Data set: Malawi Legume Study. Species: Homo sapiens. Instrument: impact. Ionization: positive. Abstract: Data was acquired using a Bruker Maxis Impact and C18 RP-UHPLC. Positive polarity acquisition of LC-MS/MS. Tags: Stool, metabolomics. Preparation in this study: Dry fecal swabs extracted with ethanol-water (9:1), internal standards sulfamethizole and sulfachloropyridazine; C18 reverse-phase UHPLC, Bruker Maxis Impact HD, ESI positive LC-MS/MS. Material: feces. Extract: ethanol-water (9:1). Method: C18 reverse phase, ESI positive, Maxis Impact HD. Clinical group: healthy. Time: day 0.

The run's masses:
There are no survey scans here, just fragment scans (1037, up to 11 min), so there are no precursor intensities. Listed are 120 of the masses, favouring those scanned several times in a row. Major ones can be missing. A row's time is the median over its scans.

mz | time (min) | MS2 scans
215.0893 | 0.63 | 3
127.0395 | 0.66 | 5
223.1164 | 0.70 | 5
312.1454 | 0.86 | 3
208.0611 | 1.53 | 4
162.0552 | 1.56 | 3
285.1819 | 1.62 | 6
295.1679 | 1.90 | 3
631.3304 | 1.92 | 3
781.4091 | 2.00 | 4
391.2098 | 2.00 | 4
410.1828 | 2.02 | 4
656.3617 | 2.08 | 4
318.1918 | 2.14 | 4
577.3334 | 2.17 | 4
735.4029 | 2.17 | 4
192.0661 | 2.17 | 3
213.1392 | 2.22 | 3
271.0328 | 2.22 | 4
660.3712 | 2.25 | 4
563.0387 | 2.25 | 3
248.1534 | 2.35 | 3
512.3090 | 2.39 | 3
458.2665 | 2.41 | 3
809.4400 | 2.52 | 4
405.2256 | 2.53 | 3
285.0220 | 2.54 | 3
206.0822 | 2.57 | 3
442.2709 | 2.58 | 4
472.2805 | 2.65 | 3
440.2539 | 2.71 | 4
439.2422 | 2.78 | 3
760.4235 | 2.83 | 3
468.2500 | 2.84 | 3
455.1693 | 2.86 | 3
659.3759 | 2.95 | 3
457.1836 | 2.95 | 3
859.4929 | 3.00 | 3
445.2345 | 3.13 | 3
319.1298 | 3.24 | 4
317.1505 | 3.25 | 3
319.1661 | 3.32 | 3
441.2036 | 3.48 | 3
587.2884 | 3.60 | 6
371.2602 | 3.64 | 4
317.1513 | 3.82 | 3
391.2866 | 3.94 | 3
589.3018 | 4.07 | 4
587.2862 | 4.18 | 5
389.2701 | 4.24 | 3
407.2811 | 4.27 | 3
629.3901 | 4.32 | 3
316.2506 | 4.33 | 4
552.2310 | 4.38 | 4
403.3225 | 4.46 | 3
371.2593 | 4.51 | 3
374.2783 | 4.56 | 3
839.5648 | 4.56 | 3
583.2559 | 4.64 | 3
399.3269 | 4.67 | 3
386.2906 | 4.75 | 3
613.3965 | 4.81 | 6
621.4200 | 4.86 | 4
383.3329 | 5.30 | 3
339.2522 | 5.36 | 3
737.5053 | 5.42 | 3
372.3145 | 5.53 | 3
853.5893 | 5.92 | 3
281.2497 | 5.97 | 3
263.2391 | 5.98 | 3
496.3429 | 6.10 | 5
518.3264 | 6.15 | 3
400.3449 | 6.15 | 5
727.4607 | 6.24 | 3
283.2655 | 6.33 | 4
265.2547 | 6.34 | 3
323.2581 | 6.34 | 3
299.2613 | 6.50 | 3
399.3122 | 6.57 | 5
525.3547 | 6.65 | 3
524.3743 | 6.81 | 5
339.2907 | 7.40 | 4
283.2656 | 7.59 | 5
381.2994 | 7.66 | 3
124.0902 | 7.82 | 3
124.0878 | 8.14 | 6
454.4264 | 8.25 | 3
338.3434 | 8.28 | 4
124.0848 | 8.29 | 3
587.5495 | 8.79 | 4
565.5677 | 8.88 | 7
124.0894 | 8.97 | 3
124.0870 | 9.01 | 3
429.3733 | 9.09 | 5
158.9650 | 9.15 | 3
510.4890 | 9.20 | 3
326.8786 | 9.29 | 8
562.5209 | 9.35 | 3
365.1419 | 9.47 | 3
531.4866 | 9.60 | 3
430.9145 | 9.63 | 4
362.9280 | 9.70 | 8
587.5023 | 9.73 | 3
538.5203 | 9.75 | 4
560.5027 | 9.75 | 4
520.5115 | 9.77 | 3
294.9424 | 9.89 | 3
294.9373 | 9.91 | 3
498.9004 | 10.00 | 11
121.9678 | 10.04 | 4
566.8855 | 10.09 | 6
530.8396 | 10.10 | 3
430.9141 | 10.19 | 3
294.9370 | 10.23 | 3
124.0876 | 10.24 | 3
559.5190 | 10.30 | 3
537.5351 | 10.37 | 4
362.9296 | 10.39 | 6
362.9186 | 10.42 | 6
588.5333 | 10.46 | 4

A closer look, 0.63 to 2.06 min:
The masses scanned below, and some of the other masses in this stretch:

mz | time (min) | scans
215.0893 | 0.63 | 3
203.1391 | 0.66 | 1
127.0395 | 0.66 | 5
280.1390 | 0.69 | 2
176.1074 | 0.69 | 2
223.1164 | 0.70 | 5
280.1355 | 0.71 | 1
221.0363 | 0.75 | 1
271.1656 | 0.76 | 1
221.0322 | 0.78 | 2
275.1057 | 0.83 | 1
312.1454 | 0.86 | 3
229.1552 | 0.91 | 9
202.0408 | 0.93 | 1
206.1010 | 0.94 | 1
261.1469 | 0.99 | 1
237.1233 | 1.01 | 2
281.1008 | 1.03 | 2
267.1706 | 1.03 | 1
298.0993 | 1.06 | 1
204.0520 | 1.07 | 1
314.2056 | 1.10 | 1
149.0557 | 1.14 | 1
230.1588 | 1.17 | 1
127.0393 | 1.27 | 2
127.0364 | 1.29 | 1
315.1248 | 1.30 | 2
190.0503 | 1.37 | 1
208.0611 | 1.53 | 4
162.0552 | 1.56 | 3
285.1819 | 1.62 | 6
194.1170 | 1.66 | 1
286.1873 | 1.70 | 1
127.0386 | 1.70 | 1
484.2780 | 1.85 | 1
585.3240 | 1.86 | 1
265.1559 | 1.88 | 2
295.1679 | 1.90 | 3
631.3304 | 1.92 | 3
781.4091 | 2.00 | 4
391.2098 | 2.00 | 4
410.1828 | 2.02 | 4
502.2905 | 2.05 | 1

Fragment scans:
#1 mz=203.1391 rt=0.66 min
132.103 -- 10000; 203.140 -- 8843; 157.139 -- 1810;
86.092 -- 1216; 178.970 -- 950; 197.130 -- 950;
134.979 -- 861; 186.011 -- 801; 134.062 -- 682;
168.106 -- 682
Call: Ion C9H19N2O3+, likely [M+H]+ of C9H18N2O3; structure open. Confidence 0.87.
Fragment ions: 132.103 = C6H14NO2+; 203.140 = C9H19N2O3+ precursor
Chance of each structure for C9H18N2O3 [M+H]+: Ala-Leu, CC(C)CC(NC(=O)C(C)N)C(=O)O, p=0.17; Ala-Ile, CCC(C)C(NC(=O)C(C)N)C(=O)O, p=0.09; none of these, p=0.74

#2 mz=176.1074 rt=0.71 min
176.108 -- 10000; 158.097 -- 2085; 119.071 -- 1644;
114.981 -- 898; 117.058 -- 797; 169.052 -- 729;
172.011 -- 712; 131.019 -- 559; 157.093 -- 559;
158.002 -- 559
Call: Ion C11H14NO+, likely [M+H]+ of C11H13NO; structure open.

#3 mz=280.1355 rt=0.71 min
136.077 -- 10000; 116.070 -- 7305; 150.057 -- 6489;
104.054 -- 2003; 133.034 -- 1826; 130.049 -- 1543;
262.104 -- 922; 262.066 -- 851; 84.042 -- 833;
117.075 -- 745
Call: Low-mass fragments fit 136.077 C8H10NO+, 116.070 C5H10NO2+. No formula scored well. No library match.

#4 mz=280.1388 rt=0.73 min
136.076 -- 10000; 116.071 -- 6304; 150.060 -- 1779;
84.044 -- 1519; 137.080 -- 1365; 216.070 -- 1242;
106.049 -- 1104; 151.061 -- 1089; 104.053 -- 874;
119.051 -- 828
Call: Low-mass fragments fit 116.071 C5H10NO2+. Candidate ion formulas, none certain: C11H22NO7+ 0.62. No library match.

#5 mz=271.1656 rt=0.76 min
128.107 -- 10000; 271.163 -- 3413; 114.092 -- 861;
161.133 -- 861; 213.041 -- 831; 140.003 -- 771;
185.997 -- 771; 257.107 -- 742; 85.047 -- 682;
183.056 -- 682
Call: Ion C13H23N2O4+, likely [M+H]+ of C13H22N2O4; structure open. This scan alone may not settle the call. Confidence 0.77.
Fragment ions: 114.092 = C6H12NO+; 128.107 = C7H14NO+; 161.133 = C12H17+; 271.163 = C13H23N2O4+ precursor

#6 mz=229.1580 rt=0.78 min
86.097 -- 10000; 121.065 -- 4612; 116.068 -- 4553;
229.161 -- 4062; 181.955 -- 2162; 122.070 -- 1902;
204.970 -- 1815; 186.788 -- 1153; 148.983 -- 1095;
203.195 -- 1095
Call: No formula scored well. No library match.

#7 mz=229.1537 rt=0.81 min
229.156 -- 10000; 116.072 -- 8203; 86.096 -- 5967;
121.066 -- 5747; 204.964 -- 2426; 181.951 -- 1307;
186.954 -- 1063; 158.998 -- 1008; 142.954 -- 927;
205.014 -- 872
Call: Ion C11H21N2O3+, likely [M+H]+ of C11H20N2O3; structure open. Confidence 0.86. Class: Carboxylic acids and derivatives. This scan alone may not settle the call.
Fragment ions: 86.096 = C5H12N+; 116.072 = C5H10NO2+; 121.066 = C8H9O+; 229.156 = C11H21N2O3+ precursor
Chance of each structure for C11H20N2O3 [M+H]+: H-Ile-Pro-OH, CCC(C)C(N)C(=O)N1CCCC1C(=O)O, p=0.08; Leucylproline, CC(C)CC(N)C(=O)N1CCCC1C(=O)O, p=0.06; none of these, p=0.86

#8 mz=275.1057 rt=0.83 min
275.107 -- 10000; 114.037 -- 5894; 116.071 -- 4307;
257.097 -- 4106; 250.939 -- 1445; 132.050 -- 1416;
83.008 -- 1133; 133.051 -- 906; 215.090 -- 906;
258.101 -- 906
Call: Ion C11H19N2O4S+, likely [M+H]+ of C11H18N2O4S; structure open. This scan alone may not settle the call. Confidence 0.89.
Fragment ions: 114.037 = C5H8NS+; 116.071 = C5H10NO2+; 133.051 = C5H9O4+; 257.097 = C11H17N2O3S+; 275.107 = C11H19N2O4S+ precursor

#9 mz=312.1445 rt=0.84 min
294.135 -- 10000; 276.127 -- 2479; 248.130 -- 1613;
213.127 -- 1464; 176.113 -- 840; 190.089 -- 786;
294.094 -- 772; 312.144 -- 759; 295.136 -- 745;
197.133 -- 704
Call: Tentative composition C15H22NO6+. Confidence 0.57.
Fragment ions: 294.135 = C15H20NO5+; 312.144 = C15H22NO6+ precursor

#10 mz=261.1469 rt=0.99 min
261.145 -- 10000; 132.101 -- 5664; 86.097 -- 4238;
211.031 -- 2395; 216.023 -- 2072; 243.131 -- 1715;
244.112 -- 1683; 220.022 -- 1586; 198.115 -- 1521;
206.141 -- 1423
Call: Ion formula C11H21N2O5+; adduct and structure open. This scan alone may not settle the call. Much of the strong signal is not assigned to this ion.

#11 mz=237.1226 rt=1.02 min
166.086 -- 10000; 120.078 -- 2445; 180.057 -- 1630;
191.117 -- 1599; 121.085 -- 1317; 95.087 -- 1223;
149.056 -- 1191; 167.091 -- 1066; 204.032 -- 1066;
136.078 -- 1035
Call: [M+H]+ of C12H16N2O3; a weak lead is Ala-phe, CC(N)C(=O)NC(Cc1ccccc1)C(=O)O or something close to it. Confidence 0.58. Class: Carboxylic acids and derivatives.
Fragment ions: 121.085 = C5H13O3+; 166.086 = C9H12NO2+; 191.117 = C11H15N2O+
Chance of each structure for C12H16N2O3 [M+H]+: Ala-phe, CC(N)C(=O)NC(Cc1ccccc1)C(=O)O, p=0.37; beta-Ala-Phe, NCCC(=O)NC(Cc1ccccc1)C(=O)O, p=0.11; none of these, p=0.52

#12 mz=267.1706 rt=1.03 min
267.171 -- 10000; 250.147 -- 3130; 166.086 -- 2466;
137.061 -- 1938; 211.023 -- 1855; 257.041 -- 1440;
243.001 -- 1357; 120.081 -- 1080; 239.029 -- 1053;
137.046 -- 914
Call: Tentative composition C14H23N2O3+.

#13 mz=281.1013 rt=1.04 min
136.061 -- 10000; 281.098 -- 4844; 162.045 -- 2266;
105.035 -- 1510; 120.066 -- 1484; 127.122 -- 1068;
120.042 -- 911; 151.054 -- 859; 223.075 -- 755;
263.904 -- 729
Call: Ion C10H13N6O4+, likely [M+H]+ of C10H12N6O4; structure open. This scan alone may not settle the call. Confidence 0.89.
Fragment ions: 120.066 = C4H10NO3+; 281.098 = C10H13N6O4+ precursor
Chance of each structure for C10H12N6O4 [M+H]+: 3-hydroxy-2-(7H-purin-6-ylcarbamoylamino)butanoic acid, CC(O)C(NC(=O)Nc1ncnc2nc[nH]c12)C(=O)O, p=0.30; 5-(6-aminopurin-9-yl)-3,4-dihydroxyoxolane-2-carboxamide, NC(=O)C1OC(n2cnc3c(N)ncnc32)C(O)C1O, p=0.03; CC(O)C(NC(=O)Nc1ncnc2[nH]ncc12)C(=O)O, p=0.03; none of these, p=0.64

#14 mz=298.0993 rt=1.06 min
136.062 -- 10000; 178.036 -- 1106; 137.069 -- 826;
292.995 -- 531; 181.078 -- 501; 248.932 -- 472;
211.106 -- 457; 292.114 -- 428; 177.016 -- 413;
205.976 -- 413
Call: Ion C11H16N5O3S+, likely [M+H]+ of C11H15N5O3S; structure open. This scan alone may not settle the call. Confidence 0.85.
Fragment ions: 136.062 = C5H6N5+; 178.036 = C6H4N5O2+

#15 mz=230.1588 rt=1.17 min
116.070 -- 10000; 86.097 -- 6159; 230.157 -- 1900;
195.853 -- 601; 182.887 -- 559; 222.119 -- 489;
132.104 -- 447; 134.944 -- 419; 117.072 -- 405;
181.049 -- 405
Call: Ion C11H21N2O3+, likely [M+H]+ of C11H20N2O3; structure open. The selected precursor is its M+1 isotope peak. Confidence 0.76.

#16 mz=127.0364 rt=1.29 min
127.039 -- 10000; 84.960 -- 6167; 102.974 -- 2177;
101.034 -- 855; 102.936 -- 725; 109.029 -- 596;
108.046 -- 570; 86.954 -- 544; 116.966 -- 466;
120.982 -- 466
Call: Likely inorganic or metal-containing ion. Confidence 0.80.

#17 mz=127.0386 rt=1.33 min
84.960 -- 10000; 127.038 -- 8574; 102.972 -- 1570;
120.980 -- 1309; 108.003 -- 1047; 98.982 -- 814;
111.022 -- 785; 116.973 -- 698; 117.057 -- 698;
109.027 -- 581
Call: Likely inorganic or metal-containing ion. Confidence 0.80.

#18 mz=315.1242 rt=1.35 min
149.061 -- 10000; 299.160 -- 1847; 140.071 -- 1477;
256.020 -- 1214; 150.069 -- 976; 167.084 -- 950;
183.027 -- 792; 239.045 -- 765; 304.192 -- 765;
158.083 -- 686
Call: [M+H]+ of C18H18O5; a weak lead is Diethylene glycol dibenzoate, O=C(OCCOCCOC(=O)c1ccccc1)c1ccccc1 or something close to it. This scan alone may not settle the call. Confidence 0.53.
Fragment ions: 149.061 = C9H9O2+
Chance of each structure for C18H18O5 [M+H]+: Diethylene glycol dibenzoate, O=C(OCCOCCOC(=O)c1ccccc1)c1ccccc1, p=0.28; none of these, p=0.72

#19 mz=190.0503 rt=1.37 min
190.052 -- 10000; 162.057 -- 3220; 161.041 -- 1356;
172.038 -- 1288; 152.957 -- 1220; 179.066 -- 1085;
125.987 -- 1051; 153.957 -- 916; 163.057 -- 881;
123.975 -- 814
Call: Ion formula C10H8NO3+; adduct and structure open. This scan alone may not settle the call.

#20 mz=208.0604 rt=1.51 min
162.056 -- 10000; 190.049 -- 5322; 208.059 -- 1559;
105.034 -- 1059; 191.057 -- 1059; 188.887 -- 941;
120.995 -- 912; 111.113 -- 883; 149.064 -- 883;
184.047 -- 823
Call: Ion C10H10NO4+, likely [M+H]+ of C10H9NO4; structure open. Confidence 0.81.
Fragment ions: 105.034 = C7H5O+; 162.056 = C9H8NO2+; 190.049 = C10H8NO3+; 208.059 = C10H10NO4+ precursor

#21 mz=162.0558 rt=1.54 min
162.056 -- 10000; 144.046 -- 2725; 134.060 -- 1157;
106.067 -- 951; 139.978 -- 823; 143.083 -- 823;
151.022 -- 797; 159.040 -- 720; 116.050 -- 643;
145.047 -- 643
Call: Ion formula C9H8NO2+; adduct and structure open. May be an in-source fragment.

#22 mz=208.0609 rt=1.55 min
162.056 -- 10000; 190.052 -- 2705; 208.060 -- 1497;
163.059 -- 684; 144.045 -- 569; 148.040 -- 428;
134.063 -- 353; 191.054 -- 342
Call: Ion C10H10NO4+, likely [M+H]+ of C10H9NO4; structure open. This scan alone may not settle the call. Confidence 0.91.
Fragment ions: 144.045 = C9H6NO+; 148.040 = C8H6NO2+; 162.056 = C9H8NO2+; 208.060 = C10H10NO4+ precursor

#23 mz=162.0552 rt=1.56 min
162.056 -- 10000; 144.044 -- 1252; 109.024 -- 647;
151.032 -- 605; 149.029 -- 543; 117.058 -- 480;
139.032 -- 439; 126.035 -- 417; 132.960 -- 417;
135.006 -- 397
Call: Ion formula C9H8NO2+; adduct and structure open. May be an in-source fragment.

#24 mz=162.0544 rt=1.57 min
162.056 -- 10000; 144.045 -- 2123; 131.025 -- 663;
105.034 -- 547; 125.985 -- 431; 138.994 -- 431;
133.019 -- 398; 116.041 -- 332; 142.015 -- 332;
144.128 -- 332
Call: Tentative composition C9H8NO2+. May be an in-source fragment.

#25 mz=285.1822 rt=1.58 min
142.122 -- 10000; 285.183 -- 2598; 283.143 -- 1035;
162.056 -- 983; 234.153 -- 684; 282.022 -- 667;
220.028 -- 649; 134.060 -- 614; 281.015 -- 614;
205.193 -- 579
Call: Ion C14H25N2O4+, likely [M+H]+ of C14H24N2O4; structure open. This scan alone may not settle the call. Confidence 0.75.
Fragment ions: 134.060 = C8H8NO+; 142.122 = C8H16NO+; 285.183 = C14H25N2O4+ precursor

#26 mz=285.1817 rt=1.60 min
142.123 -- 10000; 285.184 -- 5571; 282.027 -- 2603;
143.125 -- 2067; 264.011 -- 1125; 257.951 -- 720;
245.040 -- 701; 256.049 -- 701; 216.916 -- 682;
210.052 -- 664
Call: Ion C14H25N2O4+, likely [M+H]+ of C14H24N2O4; structure open. This scan alone may not settle the call. Confidence 0.82.
Fragment ions: 142.123 = C8H16NO+; 285.184 = C14H25N2O4+ precursor

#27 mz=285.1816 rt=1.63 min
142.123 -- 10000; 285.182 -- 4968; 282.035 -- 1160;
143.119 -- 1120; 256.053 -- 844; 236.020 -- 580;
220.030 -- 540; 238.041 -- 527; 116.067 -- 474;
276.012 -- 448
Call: Tentative composition C14H25N2O4+. Confidence 0.55.
Fragment ions: 142.123 = C8H16NO+; 285.182 = C14H25N2O4+ precursor
Chance of each structure for C14H24N2O4 [M+H]+: N-acetyl-N-[6-(diacetylamino)hexyl]acetamide, CC(=O)N(CCCCCCN(C(C)=O)C(C)=O)C(C)=O, p=0.14; none of these, p=0.86

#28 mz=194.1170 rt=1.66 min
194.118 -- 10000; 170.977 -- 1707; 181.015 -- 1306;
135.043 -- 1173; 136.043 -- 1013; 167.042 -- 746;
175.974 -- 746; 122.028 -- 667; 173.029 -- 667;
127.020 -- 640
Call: Ion formula C11H16NO2+; adduct and structure open. This scan alone may not settle the call.

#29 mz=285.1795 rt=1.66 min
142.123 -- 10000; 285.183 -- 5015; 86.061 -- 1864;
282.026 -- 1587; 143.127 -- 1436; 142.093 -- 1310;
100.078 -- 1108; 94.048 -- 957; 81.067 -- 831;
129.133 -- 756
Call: Ion C14H25N2O4+, likely [M+H]+ of C14H24N2O4; structure open. Confidence 0.88. Class: Carboxylic acids and derivatives. This scan alone may not settle the call.
Fragment ions: 86.061 = C4H8NO+; 142.123 = C8H16NO+; 285.183 = C14H25N2O4+ precursor

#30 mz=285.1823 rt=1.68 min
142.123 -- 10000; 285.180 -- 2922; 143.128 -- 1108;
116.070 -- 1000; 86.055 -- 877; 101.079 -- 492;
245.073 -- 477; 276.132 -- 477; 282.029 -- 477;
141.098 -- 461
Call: Ion C14H25N2O4+, likely [M+H]+ of C14H24N2O4; structure open. This scan alone may not settle the call. Confidence 0.77.
Fragment ions: 116.070 = C5H10NO2+; 142.123 = C8H16NO+; 285.180 = C14H25N2O4+ precursor

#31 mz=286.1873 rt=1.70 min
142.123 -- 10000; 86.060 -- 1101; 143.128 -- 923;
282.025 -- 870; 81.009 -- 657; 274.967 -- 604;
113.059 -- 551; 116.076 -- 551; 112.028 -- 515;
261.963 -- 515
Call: Low-mass fragments fit 86.060 C4H8NO+. No formula scored well. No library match.

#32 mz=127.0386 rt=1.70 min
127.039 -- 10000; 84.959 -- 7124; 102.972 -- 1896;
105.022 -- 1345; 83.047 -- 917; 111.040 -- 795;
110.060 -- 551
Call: Likely inorganic or metal-containing ion. Confidence 0.80.

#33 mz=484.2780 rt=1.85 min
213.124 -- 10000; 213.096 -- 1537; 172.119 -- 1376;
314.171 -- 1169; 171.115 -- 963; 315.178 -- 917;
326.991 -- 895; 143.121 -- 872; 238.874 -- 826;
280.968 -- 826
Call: Ion C22H38N5O7+, likely [M+H]+ of C22H37N5O7; structure open. This scan alone may not settle the call. Confidence 0.88.
Fragment ions: 172.119 = C6H14N5O+; 213.096 = C7H17O7+; 213.124 = C10H17N2O3+; 314.171 = C14H24N3O5+

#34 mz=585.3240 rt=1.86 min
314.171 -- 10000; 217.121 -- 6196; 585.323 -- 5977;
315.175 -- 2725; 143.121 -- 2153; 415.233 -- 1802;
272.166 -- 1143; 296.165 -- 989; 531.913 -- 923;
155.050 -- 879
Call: Ion C26H45N6O9+, likely [M+H]+ of C26H44N6O9; structure open. Confidence 0.90. Class: Polypeptides. This scan alone may not settle the call.
Fragment ions: 155.050 = C11H7O+; 272.166 = C17H22NO2+; 296.165 = C19H22NO2+; 314.171 = C14H24N3O5+; 585.323 = C26H45N6O9+ precursor
Chance of each structure for C26H44N6O9 [M+H]+: CC(N)C(=O)NC(C(=O)NC(C(=O)N1CCCC1C(=O)N1CCCC1C(=O)NC(C(=O)O)C(C)O)C(C)O)C(C)C (in silico), p=0.12; none of these, p=0.88

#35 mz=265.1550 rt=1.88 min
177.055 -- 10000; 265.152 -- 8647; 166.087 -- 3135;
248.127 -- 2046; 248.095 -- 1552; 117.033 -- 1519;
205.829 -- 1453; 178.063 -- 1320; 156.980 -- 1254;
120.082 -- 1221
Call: Candidate ion formulas, none certain: C14H21N2O3+ 0.91. If right, neutral C14H20N2O3, [M+H]+. Under C14H21N2O3+: peaks explained: 248.127 C14H18NO3+, 177.055 C10H9O3+, 166.087 C9H12NO2+, 117.033 C8H5O+. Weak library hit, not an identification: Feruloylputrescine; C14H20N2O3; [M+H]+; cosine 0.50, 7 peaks.

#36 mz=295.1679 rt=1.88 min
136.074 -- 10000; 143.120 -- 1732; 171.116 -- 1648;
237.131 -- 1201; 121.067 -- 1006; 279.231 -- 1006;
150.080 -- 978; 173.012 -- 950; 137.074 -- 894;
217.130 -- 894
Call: [M+H]+ of C15H22N2O4; a weak lead is H-Tyr-Leu-OH, CC(C)CC(NC(=O)C(N)Cc1ccc(O)cc1)C(=O)O or something close to it. This scan alone may not settle the call. Confidence 0.58.
Fragment ions: 171.116 = C13H15+
Chance of each structure for C15H22N2O4 [M+H]+: H-Tyr-Leu-OH, CC(C)CC(NC(=O)C(N)Cc1ccc(O)cc1)C(=O)O, p=0.18; H-Tyr-Ile-OH, CCC(C)C(NC(=O)C(N)Cc1ccc(O)cc1)C(=O)O, p=0.04; CCCCC(NC(=O)C(N)Cc1ccc(O)cc1)C(=O)O, p=0.03; none of these, p=0.75

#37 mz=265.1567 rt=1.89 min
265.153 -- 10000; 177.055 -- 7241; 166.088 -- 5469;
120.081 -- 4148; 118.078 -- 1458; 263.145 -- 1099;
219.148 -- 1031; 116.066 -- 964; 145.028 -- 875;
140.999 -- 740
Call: [M+H]+ of C14H20N2O3; a weak lead is Feruloylputrescine, COc1cc(C=CC(=O)NCCCCN)ccc1O or something close to it. This scan alone may not settle the call. Confidence 0.63.
Fragment ions: 120.081 = C8H10N+; 145.028 = C9H5O2+; 177.055 = C10H9O3+; 219.148 = C13H19N2O+
Chance of each structure for C14H20N2O3 [M+H]+: Feruloylputrescine, COc1cc(C=CC(=O)NCCCCN)ccc1O, p=0.36; COc1ccc(C=CC(=O)NCCCCN)cc1O, p=0.09; none of these, p=0.55

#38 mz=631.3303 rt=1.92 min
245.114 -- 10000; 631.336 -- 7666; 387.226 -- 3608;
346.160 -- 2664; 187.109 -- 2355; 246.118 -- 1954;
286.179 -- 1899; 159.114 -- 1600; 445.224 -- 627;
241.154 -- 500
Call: Ion C27H47N6O11+, likely [M+H]+ of C27H46N6O11; structure open. Confidence 0.82.
Fragment ions: 159.114 = C7H15N2O2+; 241.154 = C12H21N2O3+; 631.336 = C27H47N6O11+ precursor

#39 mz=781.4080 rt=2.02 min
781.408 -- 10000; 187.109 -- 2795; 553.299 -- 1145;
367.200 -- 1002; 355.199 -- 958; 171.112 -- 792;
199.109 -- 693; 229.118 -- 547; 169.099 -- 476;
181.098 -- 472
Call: Tentative composition C35H57N8O12+. Confidence 0.59.
Fragment ions: 181.098 = C9H13N2O2+; 187.109 = C8H15N2O3+; 199.109 = C9H15N2O3+; 229.118 = C10H17N2O4+; 781.408 = C35H57N8O12+ precursor

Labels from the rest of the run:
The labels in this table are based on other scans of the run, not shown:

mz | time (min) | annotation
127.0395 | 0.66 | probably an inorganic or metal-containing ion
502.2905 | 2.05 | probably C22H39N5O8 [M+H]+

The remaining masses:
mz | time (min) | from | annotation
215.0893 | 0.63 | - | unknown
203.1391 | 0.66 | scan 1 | probably C9H18N2O3 [M+H]+
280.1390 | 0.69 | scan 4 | unknown
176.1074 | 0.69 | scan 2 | probably C11H13NO [M+H]+
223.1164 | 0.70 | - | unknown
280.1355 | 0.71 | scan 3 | unknown
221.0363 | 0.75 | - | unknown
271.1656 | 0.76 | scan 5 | probably C13H22N2O4 [M+H]+
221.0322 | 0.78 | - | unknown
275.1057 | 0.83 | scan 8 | probably C11H18N2O4S [M+H]+
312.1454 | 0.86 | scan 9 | tentatively C15H22NO6+
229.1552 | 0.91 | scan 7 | probably C11H20N2O3 [M+H]+
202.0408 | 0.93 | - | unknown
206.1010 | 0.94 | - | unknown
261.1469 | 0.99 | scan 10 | probably C11H21N2O5+ (the spectrum may be mixed)
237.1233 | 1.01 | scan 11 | tentatively Ala-phe or an isomer, C12H16N2O3 [M+H]+
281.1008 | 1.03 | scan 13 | probably C10H12N6O4 [M+H]+
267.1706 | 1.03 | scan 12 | tentatively C14H23N2O3+
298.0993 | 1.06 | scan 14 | probably C11H15N5O3S [M+H]+
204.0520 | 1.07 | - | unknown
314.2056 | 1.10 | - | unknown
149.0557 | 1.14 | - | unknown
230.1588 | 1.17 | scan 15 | perhaps an isotope peak of C11H21N2O3+
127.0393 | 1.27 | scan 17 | probably an inorganic or metal-containing ion
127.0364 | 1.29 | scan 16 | probably an inorganic or metal-containing ion
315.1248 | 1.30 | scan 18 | tentatively Diethylene glycol dibenzoate or an isomer, C18H18O5 [M+H]+, usually a lab contaminant
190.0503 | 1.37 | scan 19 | probably C10H8NO3+
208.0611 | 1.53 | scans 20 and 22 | probably C10H9NO4 [M+H]+
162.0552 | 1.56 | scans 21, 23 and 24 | probably C9H8NO2+
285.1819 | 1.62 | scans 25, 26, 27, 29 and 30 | probably C14H24N2O4 [M+H]+
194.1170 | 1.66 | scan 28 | probably C11H16NO2+
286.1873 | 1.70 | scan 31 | unknown
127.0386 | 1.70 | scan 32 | probably an inorganic or metal-containing ion
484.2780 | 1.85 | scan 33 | probably C22H37N5O7 [M+H]+
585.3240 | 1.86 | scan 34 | probably C26H44N6O9 [M+H]+
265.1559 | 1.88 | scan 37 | tentatively Feruloylputrescine or an isomer, C14H20N2O3 [M+H]+
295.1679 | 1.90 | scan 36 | tentatively H-Tyr-Leu-OH or an isomer, C15H22N2O4 [M+H]+
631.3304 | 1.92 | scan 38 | probably C27H46N6O11 [M+H]+
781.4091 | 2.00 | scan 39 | tentatively C35H57N8O12+
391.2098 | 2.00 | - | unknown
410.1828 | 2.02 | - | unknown